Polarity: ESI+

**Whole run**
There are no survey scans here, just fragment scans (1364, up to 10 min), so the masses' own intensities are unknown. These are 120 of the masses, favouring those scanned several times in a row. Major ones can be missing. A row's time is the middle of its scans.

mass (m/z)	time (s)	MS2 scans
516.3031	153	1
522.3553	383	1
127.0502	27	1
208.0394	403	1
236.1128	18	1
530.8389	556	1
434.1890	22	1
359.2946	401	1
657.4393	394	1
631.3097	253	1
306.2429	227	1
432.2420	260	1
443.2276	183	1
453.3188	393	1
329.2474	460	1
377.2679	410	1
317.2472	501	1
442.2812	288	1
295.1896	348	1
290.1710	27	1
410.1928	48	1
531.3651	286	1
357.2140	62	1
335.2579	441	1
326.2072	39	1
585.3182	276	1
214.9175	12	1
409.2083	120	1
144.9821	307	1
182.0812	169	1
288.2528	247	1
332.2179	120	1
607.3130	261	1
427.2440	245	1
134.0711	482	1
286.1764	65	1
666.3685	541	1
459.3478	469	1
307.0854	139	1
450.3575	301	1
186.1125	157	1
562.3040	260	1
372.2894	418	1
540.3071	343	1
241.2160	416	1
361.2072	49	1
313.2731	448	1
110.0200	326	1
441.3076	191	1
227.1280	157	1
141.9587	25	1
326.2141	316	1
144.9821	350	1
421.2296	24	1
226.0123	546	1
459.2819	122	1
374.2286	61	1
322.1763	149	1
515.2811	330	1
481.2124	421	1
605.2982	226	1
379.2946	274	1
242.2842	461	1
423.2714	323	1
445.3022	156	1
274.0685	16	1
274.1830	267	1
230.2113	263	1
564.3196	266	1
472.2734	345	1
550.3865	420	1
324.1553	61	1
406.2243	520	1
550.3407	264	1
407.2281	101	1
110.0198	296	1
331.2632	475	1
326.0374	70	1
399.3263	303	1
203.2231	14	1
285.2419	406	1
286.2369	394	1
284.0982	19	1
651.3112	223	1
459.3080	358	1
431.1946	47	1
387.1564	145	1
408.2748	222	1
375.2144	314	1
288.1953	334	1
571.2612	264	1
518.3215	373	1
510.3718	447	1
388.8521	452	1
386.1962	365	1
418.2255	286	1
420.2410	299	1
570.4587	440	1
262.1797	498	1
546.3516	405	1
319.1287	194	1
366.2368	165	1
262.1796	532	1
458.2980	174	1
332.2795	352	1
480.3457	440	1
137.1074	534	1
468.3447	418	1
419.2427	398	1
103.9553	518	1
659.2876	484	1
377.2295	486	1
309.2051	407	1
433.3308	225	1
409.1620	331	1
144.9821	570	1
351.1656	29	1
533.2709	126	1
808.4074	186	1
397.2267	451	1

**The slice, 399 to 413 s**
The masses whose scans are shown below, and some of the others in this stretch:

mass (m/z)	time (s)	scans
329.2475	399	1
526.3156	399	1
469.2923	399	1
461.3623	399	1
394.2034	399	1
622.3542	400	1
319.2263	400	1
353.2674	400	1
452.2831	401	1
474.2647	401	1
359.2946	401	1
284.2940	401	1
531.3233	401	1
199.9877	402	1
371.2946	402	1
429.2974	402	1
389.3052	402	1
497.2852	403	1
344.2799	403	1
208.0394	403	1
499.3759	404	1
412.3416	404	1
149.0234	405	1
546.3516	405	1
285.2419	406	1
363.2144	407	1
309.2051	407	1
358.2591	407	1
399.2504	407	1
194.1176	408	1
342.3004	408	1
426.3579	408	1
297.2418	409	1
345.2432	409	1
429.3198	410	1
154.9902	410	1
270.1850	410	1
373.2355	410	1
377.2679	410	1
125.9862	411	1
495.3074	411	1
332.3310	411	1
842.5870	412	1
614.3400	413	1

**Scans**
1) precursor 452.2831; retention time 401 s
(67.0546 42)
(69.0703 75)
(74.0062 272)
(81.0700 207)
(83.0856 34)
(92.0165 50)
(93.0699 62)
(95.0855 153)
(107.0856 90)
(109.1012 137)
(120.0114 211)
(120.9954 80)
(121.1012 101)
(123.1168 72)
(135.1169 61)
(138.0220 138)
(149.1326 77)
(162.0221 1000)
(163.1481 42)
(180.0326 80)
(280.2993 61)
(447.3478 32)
[M+H]+ of C25H41NO4S; best candidate, uncertain: CC(=O)NC(CS(=O)CC=C(C)CCC=C(C)CCC=C(C)CCC=C(C)C)C(=O)O. (p = 0.53).
Peaks:
  m/z 67.0546 C5H7+
  m/z 69.0703 C5H9+
  m/z 74.0062 C2H4NS+
  m/z 81.0700 C6H9+
  m/z 92.0165 C2H6NOS+
  m/z 93.0699 C7H9+
  m/z 95.0855 C7H11+
  m/z 107.0856 C8H11+
  m/z 109.1012 C8H13+
  m/z 120.0114 C3H6NO2S+
  m/z 120.9954 C3H5O3S+
  m/z 121.1012 C9H13+
  m/z 123.1168 C9H15+
  m/z 135.1169 C10H15+
  m/z 138.0220 C3H8NO3S+
  m/z 149.1326 C11H17+
  m/z 162.0221 C5H8NO3S+
  m/z 163.1481 C12H19+
  m/z 180.0326 C5H10NO4S+
  m/z 280.2993 C19H38N+
Chance of each structure for C25H41NO4S [M+H]+:
  CC(=O)NC(CS(=O)CC=C(C)CCC=C(C)CCC=C(C)CCC=C(C)C)C(=O)O (0.53)
  none of these (0.47)

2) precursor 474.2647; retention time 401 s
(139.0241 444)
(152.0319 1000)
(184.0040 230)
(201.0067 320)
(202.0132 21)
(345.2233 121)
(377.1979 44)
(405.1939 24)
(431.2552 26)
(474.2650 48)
Appears at about the same time as scan 1, and the two masses fit one molecule, C25H41NO4S, as [M+H]+ there and [M+Na]+ here. The ion is then C25H41NNaO4S+.
Peaks:
  m/z 152.0319 C5H7NNaO3+
  m/z 345.2233 C20H34NaOS+
  m/z 474.2650 C25H41NNaO4S+ precursor
Chance of each structure for C25H41NO4S [M+Na]+:
  CC(=O)NC(CS(=O)CC=C(C)CCC=C(C)CCC=C(C)CCC=C(C)C)C(=O)O (0.48)
  none of these (0.52)

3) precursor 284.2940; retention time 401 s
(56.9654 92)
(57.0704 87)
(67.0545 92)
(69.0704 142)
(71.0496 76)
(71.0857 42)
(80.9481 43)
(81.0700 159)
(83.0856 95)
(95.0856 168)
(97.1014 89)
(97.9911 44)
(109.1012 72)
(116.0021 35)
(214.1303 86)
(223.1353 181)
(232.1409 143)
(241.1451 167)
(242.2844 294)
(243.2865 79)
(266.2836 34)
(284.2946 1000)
Likely formula C18H37NO ([M+H]+, ion C18H38NO+). (p = 0.71).
Peaks:
  m/z 57.0704 C4H9+
  m/z 67.0545 C5H7+
  m/z 69.0704 C5H9+
  m/z 71.0496 C4H7O+
  m/z 71.0857 C5H11+
  m/z 81.0700 C6H9+
  m/z 83.0856 C6H11+
  m/z 95.0856 C7H11+
  m/z 97.1014 C7H13+
  m/z 109.1012 C8H13+
  m/z 242.2844 C16H36N+ loss of C2H2O
  m/z 266.2836 C18H36N+ loss of H2O
  m/z 284.2946 C18H38NO+ precursor

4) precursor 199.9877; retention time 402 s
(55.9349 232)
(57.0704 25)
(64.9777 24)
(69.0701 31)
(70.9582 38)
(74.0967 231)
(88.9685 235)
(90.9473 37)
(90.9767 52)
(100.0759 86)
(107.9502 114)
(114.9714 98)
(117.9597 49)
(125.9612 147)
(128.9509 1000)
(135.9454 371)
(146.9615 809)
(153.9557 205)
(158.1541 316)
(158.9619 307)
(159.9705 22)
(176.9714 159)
Likely inorganic or metal-containing ion. (p = 0.80)

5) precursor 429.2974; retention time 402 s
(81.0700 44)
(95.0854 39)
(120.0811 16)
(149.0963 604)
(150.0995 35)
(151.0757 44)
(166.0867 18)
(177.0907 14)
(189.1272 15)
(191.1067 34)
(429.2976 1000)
The ion is C25H42NaO4+. Another ion of the same compound would help confirm this. (p = 0.97).
Peaks:
  m/z 81.0700 C6H9+
  m/z 95.0854 C7H11+
  m/z 149.0963 C10H13O+
  m/z 151.0757 C9H11O2+
  m/z 191.1067 C12H15O2+
  m/z 429.2976 C25H42NaO4+ precursor

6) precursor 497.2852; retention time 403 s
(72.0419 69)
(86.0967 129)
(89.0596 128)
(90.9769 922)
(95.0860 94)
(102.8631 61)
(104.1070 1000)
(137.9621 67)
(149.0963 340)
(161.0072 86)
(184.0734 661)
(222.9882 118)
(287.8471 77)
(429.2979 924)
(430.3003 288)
By mass alone: 149.0963 C10H13O+, 104.1070 C5H14NO+, 95.0860 C7H11+, 89.0596 C4H9O2+, 86.0967 C5H12N+. Commonly read as 104.1070 (choline), though other structures fit. Formula: undetermined. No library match.

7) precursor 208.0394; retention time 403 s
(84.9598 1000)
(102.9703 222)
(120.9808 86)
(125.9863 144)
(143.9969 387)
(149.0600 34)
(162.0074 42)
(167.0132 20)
Likely calcium adduct ion: CaC7H10N3O2+. (p = 0.80)

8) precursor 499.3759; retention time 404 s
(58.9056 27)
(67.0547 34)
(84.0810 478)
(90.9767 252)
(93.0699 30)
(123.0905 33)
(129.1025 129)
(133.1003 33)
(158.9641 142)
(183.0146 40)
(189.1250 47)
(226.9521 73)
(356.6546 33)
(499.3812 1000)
By mass alone: 129.1025 C6H13N2O+, 93.0699 C7H9+, 84.0810 C5H10N+, 67.0547 C5H7+. Commonly read as 84.0810 (lysine or pipecolate immonium), though other structures fit. Formula: undetermined. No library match.

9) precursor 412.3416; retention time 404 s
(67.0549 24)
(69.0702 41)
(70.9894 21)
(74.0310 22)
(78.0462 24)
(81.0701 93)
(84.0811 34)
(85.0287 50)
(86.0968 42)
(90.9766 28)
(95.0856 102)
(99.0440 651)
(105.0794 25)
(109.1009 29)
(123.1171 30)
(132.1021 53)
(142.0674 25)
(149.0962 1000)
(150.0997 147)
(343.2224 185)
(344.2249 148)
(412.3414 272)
The ion is C24H46NO4+. (p = 0.92). Class: Fatty Acyls. This scan alone may not settle the call.
Peaks:
  m/z 69.0702 C5H9+
  m/z 81.0701 C6H9+
  m/z 85.0287 C4H5O2+
  m/z 86.0968 C5H12N+
  m/z 95.0856 C7H11+
  m/z 99.0440 C5H7O2+
  m/z 132.1021 C6H14NO2+
  m/z 149.0962 C10H13O+
  m/z 412.3414 C24H46NO4+ precursor

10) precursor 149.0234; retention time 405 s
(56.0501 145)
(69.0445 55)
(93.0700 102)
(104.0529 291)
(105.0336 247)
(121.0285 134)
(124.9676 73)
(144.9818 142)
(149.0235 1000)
Ion formula probably C8H5O3+.

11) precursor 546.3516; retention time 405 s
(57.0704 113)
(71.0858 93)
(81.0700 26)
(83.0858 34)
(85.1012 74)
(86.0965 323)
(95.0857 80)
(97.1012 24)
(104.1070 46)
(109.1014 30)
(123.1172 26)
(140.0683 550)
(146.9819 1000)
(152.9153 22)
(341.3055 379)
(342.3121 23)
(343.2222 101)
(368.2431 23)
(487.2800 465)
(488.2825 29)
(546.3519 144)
Likely formula C26H54NO7P ([M+Na]+, ion C26H54NNaO7P+). (p = 0.97). Class: Glycerophospholipids.
Peaks:
  m/z 57.0704 C4H9+
  m/z 71.0858 C5H11+
  m/z 85.1012 C6H13+
  m/z 86.0965 C5H12N+
  m/z 95.0857 C7H11+
  m/z 104.1070 C5H14NO+
  m/z 140.0683 C5H11NNaO2+
  m/z 146.9819 C2H5NaO4P+
  m/z 341.3055 C21H41O3+
  m/z 487.2800 C23H45NaO7P+ loss of C3H9N
  m/z 546.3519 C26H54NNaO7P+ precursor

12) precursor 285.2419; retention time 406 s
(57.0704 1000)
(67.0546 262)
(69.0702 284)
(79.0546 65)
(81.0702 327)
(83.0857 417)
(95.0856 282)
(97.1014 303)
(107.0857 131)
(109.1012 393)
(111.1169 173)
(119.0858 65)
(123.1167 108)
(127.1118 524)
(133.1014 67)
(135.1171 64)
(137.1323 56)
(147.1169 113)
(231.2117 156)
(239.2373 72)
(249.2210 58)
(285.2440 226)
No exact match. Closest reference: 12-Hydroxy lauric acid, O=C(O)CCCCCCCCCCCO ([M+H]+ 217.1798), shifted by +68.0626 (+C5H8). That gives C17H32O3 ([M+H]+). The scaffold is a hypothesis.
Peaks:
  m/z 57.0704 C4H9+
  m/z 67.0546 C5H7+
  m/z 69.0702 C5H9+
  m/z 79.0546 C6H7+
  m/z 81.0702 C6H9+
  m/z 83.0857 C6H11+
  m/z 95.0856 C7H11+
  m/z 97.1014 C7H13+
  m/z 107.0857 C8H11+
  m/z 109.1012 C8H13+
  m/z 111.1169 C8H15+
  m/z 123.1167 C9H15+
  m/z 127.1118 C8H15O+
  m/z 135.1171 C10H15+
  m/z 137.1323 C10H17+
  m/z 147.1169 C11H15+
  m/z 249.2210 C17H29O+ loss of 2 H2O
  m/z 285.2440 C17H33O3+ precursor

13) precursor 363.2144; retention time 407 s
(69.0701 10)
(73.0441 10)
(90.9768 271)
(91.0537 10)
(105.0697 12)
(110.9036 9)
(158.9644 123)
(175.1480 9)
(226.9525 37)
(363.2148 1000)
Ion formula probably C19H32NaO5+. Another ion of the same compound would help confirm this.

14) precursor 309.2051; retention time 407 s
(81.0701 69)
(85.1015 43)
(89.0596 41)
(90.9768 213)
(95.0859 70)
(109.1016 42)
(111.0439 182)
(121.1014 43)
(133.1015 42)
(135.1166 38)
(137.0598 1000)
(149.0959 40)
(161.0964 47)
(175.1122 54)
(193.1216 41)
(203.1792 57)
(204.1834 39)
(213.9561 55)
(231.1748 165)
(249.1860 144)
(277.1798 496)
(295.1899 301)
Ion formula probably C18H29O4+. This scan alone may not settle the call. (p = 0.90).
Peaks:
  m/z 81.0701 C6H9+
  m/z 85.1015 C6H13+
  m/z 95.0859 C7H11+
  m/z 109.1016 C8H13+
  m/z 111.0439 C6H7O2+
  m/z 121.1014 C9H13+
  m/z 133.1015 C10H13+
  m/z 137.0598 C8H9O2+
  m/z 161.0964 C11H13O+
  m/z 175.1122 C12H15O+
  m/z 193.1216 C12H17O2+
  m/z 203.1792 C15H23+
  m/z 231.1748 C16H23O+ loss of C2H6O3
  m/z 249.1860 C16H25O2+ loss of C2H4O2
  m/z 277.1798 C17H25O3+ loss of CH4O
  m/z 295.1899 C17H27O4+ loss of CH2

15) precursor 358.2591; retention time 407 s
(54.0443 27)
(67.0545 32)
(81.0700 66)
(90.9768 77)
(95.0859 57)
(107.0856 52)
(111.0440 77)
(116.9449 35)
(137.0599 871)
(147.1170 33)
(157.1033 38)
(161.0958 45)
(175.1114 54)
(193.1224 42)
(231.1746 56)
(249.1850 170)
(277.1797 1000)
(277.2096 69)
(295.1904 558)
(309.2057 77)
[M+NH4]+ of C19H32O5; a weak lead is COC(=O)CCCCCCCCCCC1(OC)OC(=O)C(C)=C1C or something close to it. (p = 0.59).
Peaks:
  m/z 81.0700 C6H9+
  m/z 95.0859 C7H11+
  m/z 107.0856 C8H11+
  m/z 111.0440 C6H7O2+
  m/z 137.0599 C8H9O2+
  m/z 161.0958 C11H13O+
  m/z 175.1114 C12H15O+
  m/z 193.1224 C12H17O2+
  m/z 231.1746 C16H23O+
  m/z 249.1850 C16H25O2+
  m/z 277.1797 C17H25O3+
  m/z 295.1904 C17H27O4+
  m/z 309.2057 C18H29O4+

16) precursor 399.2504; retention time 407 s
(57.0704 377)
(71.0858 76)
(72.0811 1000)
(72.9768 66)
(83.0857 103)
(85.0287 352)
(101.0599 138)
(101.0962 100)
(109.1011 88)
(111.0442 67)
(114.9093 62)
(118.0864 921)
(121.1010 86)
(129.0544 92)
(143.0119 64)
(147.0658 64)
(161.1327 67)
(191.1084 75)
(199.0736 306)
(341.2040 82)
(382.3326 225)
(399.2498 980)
The ion is C18H40O7P+. This scan alone may not settle the call.

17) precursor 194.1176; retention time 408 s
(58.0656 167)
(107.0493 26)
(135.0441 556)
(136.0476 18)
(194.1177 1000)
[M]+ of C11H16NO2; best candidate, uncertain: (4-carboxyphenyl)methyl-trimethylazanium, C[N+](C)(C)Cc1ccc(C(=O)O)cc1. (p = 0.58).
Peaks:
  m/z 58.0656 C3H8N+
  m/z 107.0493 C7H7O+ loss of C4H9NO
  m/z 135.0441 C8H7O2+ loss of C3H9N
  m/z 194.1177 C11H16NO2+ precursor
Chance of each structure for C11H16NO2 [M]+:
  (4-carboxyphenyl)methyl-trimethylazanium, C[N+](C)(C)Cc1ccc(C(=O)O)cc1 (0.58)
  (3-carboxyphenyl)methyl-trimethylazanium, C[N+](C)(C)Cc1cccc(C(=O)O)c1 (0.06)
  none of these (0.36)

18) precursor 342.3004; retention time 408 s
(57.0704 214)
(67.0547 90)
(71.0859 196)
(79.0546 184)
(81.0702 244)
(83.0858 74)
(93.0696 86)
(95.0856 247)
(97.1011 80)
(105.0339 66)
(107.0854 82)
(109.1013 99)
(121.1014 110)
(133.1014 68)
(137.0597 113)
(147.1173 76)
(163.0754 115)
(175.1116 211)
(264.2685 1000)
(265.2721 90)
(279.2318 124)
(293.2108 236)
Likely formula C20H39NO3 ([M+H]+, ion C20H40NO3+). (p = 0.75).
Peaks:
  m/z 57.0704 C4H9+
  m/z 67.0547 C5H7+
  m/z 71.0859 C5H11+
  m/z 79.0546 C6H7+
  m/z 81.0702 C6H9+
  m/z 83.0858 C6H11+
  m/z 93.0696 C7H9+
  m/z 95.0856 C7H11+
  m/z 97.1011 C7H13+
  m/z 105.0339 C7H5O+
  m/z 107.0854 C8H11+
  m/z 109.1013 C8H13+
  m/z 121.1014 C9H13+
  m/z 133.1014 C10H13+
  m/z 137.0597 C8H9O2+
  m/z 147.1173 C11H15+
  m/z 175.1116 C12H15O+
  m/z 264.2685 C18H34N+ loss of C2H6O3
  m/z 279.2318 C18H31O2+

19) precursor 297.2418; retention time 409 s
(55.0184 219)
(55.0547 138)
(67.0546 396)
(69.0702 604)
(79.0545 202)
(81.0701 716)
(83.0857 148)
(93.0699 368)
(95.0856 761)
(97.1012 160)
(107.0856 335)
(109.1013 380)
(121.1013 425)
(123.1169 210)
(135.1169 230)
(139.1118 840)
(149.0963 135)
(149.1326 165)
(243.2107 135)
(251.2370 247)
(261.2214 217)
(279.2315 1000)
Probably FA 18:2;O, C18H32O3, as [M+H]+. (p = 0.86).
Peaks:
  m/z 55.0184 C3H3O+
  m/z 55.0547 C4H7+
  m/z 67.0546 C5H7+
  m/z 69.0702 C5H9+
  m/z 79.0545 C6H7+
  m/z 81.0701 C6H9+
  m/z 83.0857 C6H11+
  m/z 93.0699 C7H9+
  m/z 95.0856 C7H11+
  m/z 97.1012 C7H13+
  m/z 107.0856 C8H11+
  m/z 109.1013 C8H13+
  m/z 121.1013 C9H13+
  m/z 123.1169 C9H15+
  m/z 135.1169 C10H15+
  m/z 139.1118 C9H15O+
  m/z 149.0963 C10H13O+
  m/z 149.1326 C11H17+
  m/z 243.2107 C18H27+ loss of 3 H2O
  m/z 251.2370 C17H31O+ loss of CH2O2
  m/z 261.2214 C18H29O+ loss of 2 H2O
  m/z 279.2315 C18H31O2+ loss of H2O

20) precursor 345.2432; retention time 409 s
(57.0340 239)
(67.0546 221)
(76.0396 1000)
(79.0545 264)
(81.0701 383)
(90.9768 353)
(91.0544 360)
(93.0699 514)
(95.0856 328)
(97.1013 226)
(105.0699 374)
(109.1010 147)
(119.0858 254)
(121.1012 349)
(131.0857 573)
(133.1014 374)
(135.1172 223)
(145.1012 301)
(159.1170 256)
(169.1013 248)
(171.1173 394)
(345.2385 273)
Ion formula probably C22H33O3+. (p = 0.70).
Peaks:
  m/z 57.0340 C3H5O+
  m/z 67.0546 C5H7+
  m/z 79.0545 C6H7+
  m/z 81.0701 C6H9+
  m/z 91.0544 C7H7+
  m/z 93.0699 C7H9+
  m/z 95.0856 C7H11+
  m/z 97.1013 C7H13+
  m/z 105.0699 C8H9+
  m/z 109.1010 C8H13+
  m/z 119.0858 C9H11+
  m/z 121.1012 C9H13+
  m/z 131.0857 C10H11+
  m/z 133.1014 C10H13+
  m/z 135.1172 C10H15+
  m/z 145.1012 C11H13+
  m/z 159.1170 C12H15+
  m/z 169.1013 C13H13+
  m/z 171.1173 C13H15+

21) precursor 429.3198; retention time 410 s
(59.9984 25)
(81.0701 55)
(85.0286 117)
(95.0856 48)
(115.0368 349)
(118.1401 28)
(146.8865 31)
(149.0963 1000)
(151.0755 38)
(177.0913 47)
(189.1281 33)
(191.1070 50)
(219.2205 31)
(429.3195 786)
Likely formula C22H46O6 ([M+Na]+, ion C22H46NaO6+). (p = 0.72).
Peaks:
  m/z 81.0701 C6H9+
  m/z 85.0286 C4H5O2+
  m/z 95.0856 C7H11+
  m/z 115.0368 C3H8NaO3+
  m/z 149.0963 C10H13O+
  m/z 429.3195 C22H46NaO6+ precursor

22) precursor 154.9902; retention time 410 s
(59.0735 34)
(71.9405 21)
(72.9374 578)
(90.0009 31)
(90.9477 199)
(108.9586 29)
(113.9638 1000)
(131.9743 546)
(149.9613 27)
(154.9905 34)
Likely inorganic or metal-containing ion. (p = 0.80)

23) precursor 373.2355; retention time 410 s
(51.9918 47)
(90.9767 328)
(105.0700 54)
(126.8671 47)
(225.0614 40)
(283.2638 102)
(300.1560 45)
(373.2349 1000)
Ion formula probably C21H34NaO4+. Another ion of the same compound would help confirm this.

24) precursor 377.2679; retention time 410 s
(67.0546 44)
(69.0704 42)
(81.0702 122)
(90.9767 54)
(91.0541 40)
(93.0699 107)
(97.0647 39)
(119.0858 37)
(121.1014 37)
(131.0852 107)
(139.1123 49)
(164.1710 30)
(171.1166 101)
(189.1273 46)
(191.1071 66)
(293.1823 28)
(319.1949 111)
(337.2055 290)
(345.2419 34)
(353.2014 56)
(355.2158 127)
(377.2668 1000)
Ion formula probably C23H37O4+. (p = 0.66).
Peaks:
  m/z 67.0546 C5H7+
  m/z 69.0704 C5H9+
  m/z 81.0702 C6H9+
  m/z 91.0541 C7H7+
  m/z 93.0699 C7H9+
  m/z 97.0647 C6H9O+
  m/z 119.0858 C9H11+
  m/z 121.1014 C9H13+
  m/z 131.0852 C10H11+
  m/z 139.1123 C9H15O+
  m/z 171.1166 C13H15+
  m/z 189.1273 C13H17O+
  m/z 191.1071 C12H15O2+
  m/z 345.2419 C22H33O3+ loss of CH4O
  m/z 377.2668 C23H37O4+ precursor
Chance of each structure:
  Gemeprost, CCCCC(C)(C)C(O)C=CC1C(O)CC(=O)C1CCCCC=CC(=O)OC as [M+H-H2O]+ (0.20)
  Mexiprostil, CCCCC(C)(OC)C(O)C=CC1C(O)CC(=O)C1CCCCCCC(=O)OC as [M+H-2H2O]+ (0.08)
  none of these (0.72)

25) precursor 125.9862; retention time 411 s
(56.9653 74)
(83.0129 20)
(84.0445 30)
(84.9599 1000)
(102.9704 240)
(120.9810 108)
Likely calcium adduct ion: CaC3H4NO2+. (p = 0.65)

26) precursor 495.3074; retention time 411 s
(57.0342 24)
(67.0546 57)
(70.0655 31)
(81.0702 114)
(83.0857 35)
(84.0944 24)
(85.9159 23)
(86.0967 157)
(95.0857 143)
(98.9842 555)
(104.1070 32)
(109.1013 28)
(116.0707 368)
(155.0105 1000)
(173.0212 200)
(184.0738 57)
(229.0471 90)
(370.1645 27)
By mass alone: 116.0707 C5H10NO2+, 95.0857 C7H11+, 86.0967 C5H12N+, 81.0702 C6H9+, 67.0546 C5H7+. Formula: undetermined. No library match.

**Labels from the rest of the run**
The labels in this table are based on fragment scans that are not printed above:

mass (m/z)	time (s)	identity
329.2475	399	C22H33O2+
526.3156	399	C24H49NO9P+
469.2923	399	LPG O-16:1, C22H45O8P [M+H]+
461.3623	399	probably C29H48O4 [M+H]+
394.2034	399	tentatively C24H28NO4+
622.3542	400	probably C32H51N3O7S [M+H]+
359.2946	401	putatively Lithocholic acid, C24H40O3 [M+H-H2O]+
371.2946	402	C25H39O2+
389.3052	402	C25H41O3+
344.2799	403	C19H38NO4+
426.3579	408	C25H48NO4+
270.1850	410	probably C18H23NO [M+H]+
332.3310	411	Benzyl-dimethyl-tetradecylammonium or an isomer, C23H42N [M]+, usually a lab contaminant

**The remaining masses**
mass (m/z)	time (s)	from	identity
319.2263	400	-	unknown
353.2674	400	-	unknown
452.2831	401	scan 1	tentatively CC(=O)NC(CS(=O)CC=C(C)CCC=C(C)CCC=C(C)CCC=C(C)C)C(=O)O, C25H41NO4S [M+H]+
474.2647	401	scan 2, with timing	probably [M+Na]+ of the molecule that gives 452.2831 (C25H41NO4S)
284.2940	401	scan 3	probably C18H37NO [M+H]+
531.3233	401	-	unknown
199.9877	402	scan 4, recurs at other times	probably an inorganic or metal-containing ion (perhaps background, or a peak's tail)
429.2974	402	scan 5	probably C25H42NaO4+
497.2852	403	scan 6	unknown
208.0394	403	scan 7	probably a calcium adduct ion
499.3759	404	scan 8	unknown
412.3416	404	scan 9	probably C24H46NO4+
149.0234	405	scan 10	tentatively C8H5O3+
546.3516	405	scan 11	probably C26H54NO7P [M+Na]+
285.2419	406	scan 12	probably C17H32O3 [M+H]+
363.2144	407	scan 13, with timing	probably [M+Na]+ of the molecule that gives 358.2591 (tentatively COC(=O)CCCCCCCCCCC1(OC)OC(=O)C(C)=C1C or an isomer)
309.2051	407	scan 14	tentatively C18H29O4+
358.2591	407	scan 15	tentatively COC(=O)CCCCCCCCCCC1(OC)OC(=O)C(C)=C1C or an isomer, C19H32O5 [M+NH4]+
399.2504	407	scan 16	probably C18H40O7P+
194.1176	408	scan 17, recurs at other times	tentatively (4-carboxyphenyl)methyl-trimethylazanium, C11H16NO2 [M]+, usually a lab contaminant (perhaps background, or a peak's tail)
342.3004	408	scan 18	probably C20H39NO3 [M+H]+
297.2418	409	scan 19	likely FA 18:2;O, C18H32O3 [M+H]+
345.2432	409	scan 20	tentatively C22H33O3+
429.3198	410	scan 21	probably C22H46O6 [M+Na]+
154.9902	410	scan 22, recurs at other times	probably an inorganic or metal-containing ion (perhaps background, or a peak's tail)
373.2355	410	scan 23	tentatively C21H34NaO4+
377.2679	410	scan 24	tentatively C23H37O4+
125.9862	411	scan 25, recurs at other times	probably a calcium adduct ion (perhaps background, or a peak's tail)
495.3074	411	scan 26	unknown
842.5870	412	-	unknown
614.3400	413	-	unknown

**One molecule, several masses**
- At 401 s, 2 masses probably come from one molecule, tentatively CC(=O)NC(CS(=O)CC=C(C)CCC=C(C)CCC=C(C)CCC=C(C)C)C(=O)O (C25H41NO4S): 452.2831 [M+H]+ and 474.2647 [M+Na]+.
- At 407 s, 2 masses probably come from one molecule, tentatively COC(=O)CCCCCCCCCCC1(OC)OC(=O)C(C)=C1C or an isomer (C19H32O5): 358.2591 [M+NH4]+ and 363.2144 [M+Na]+.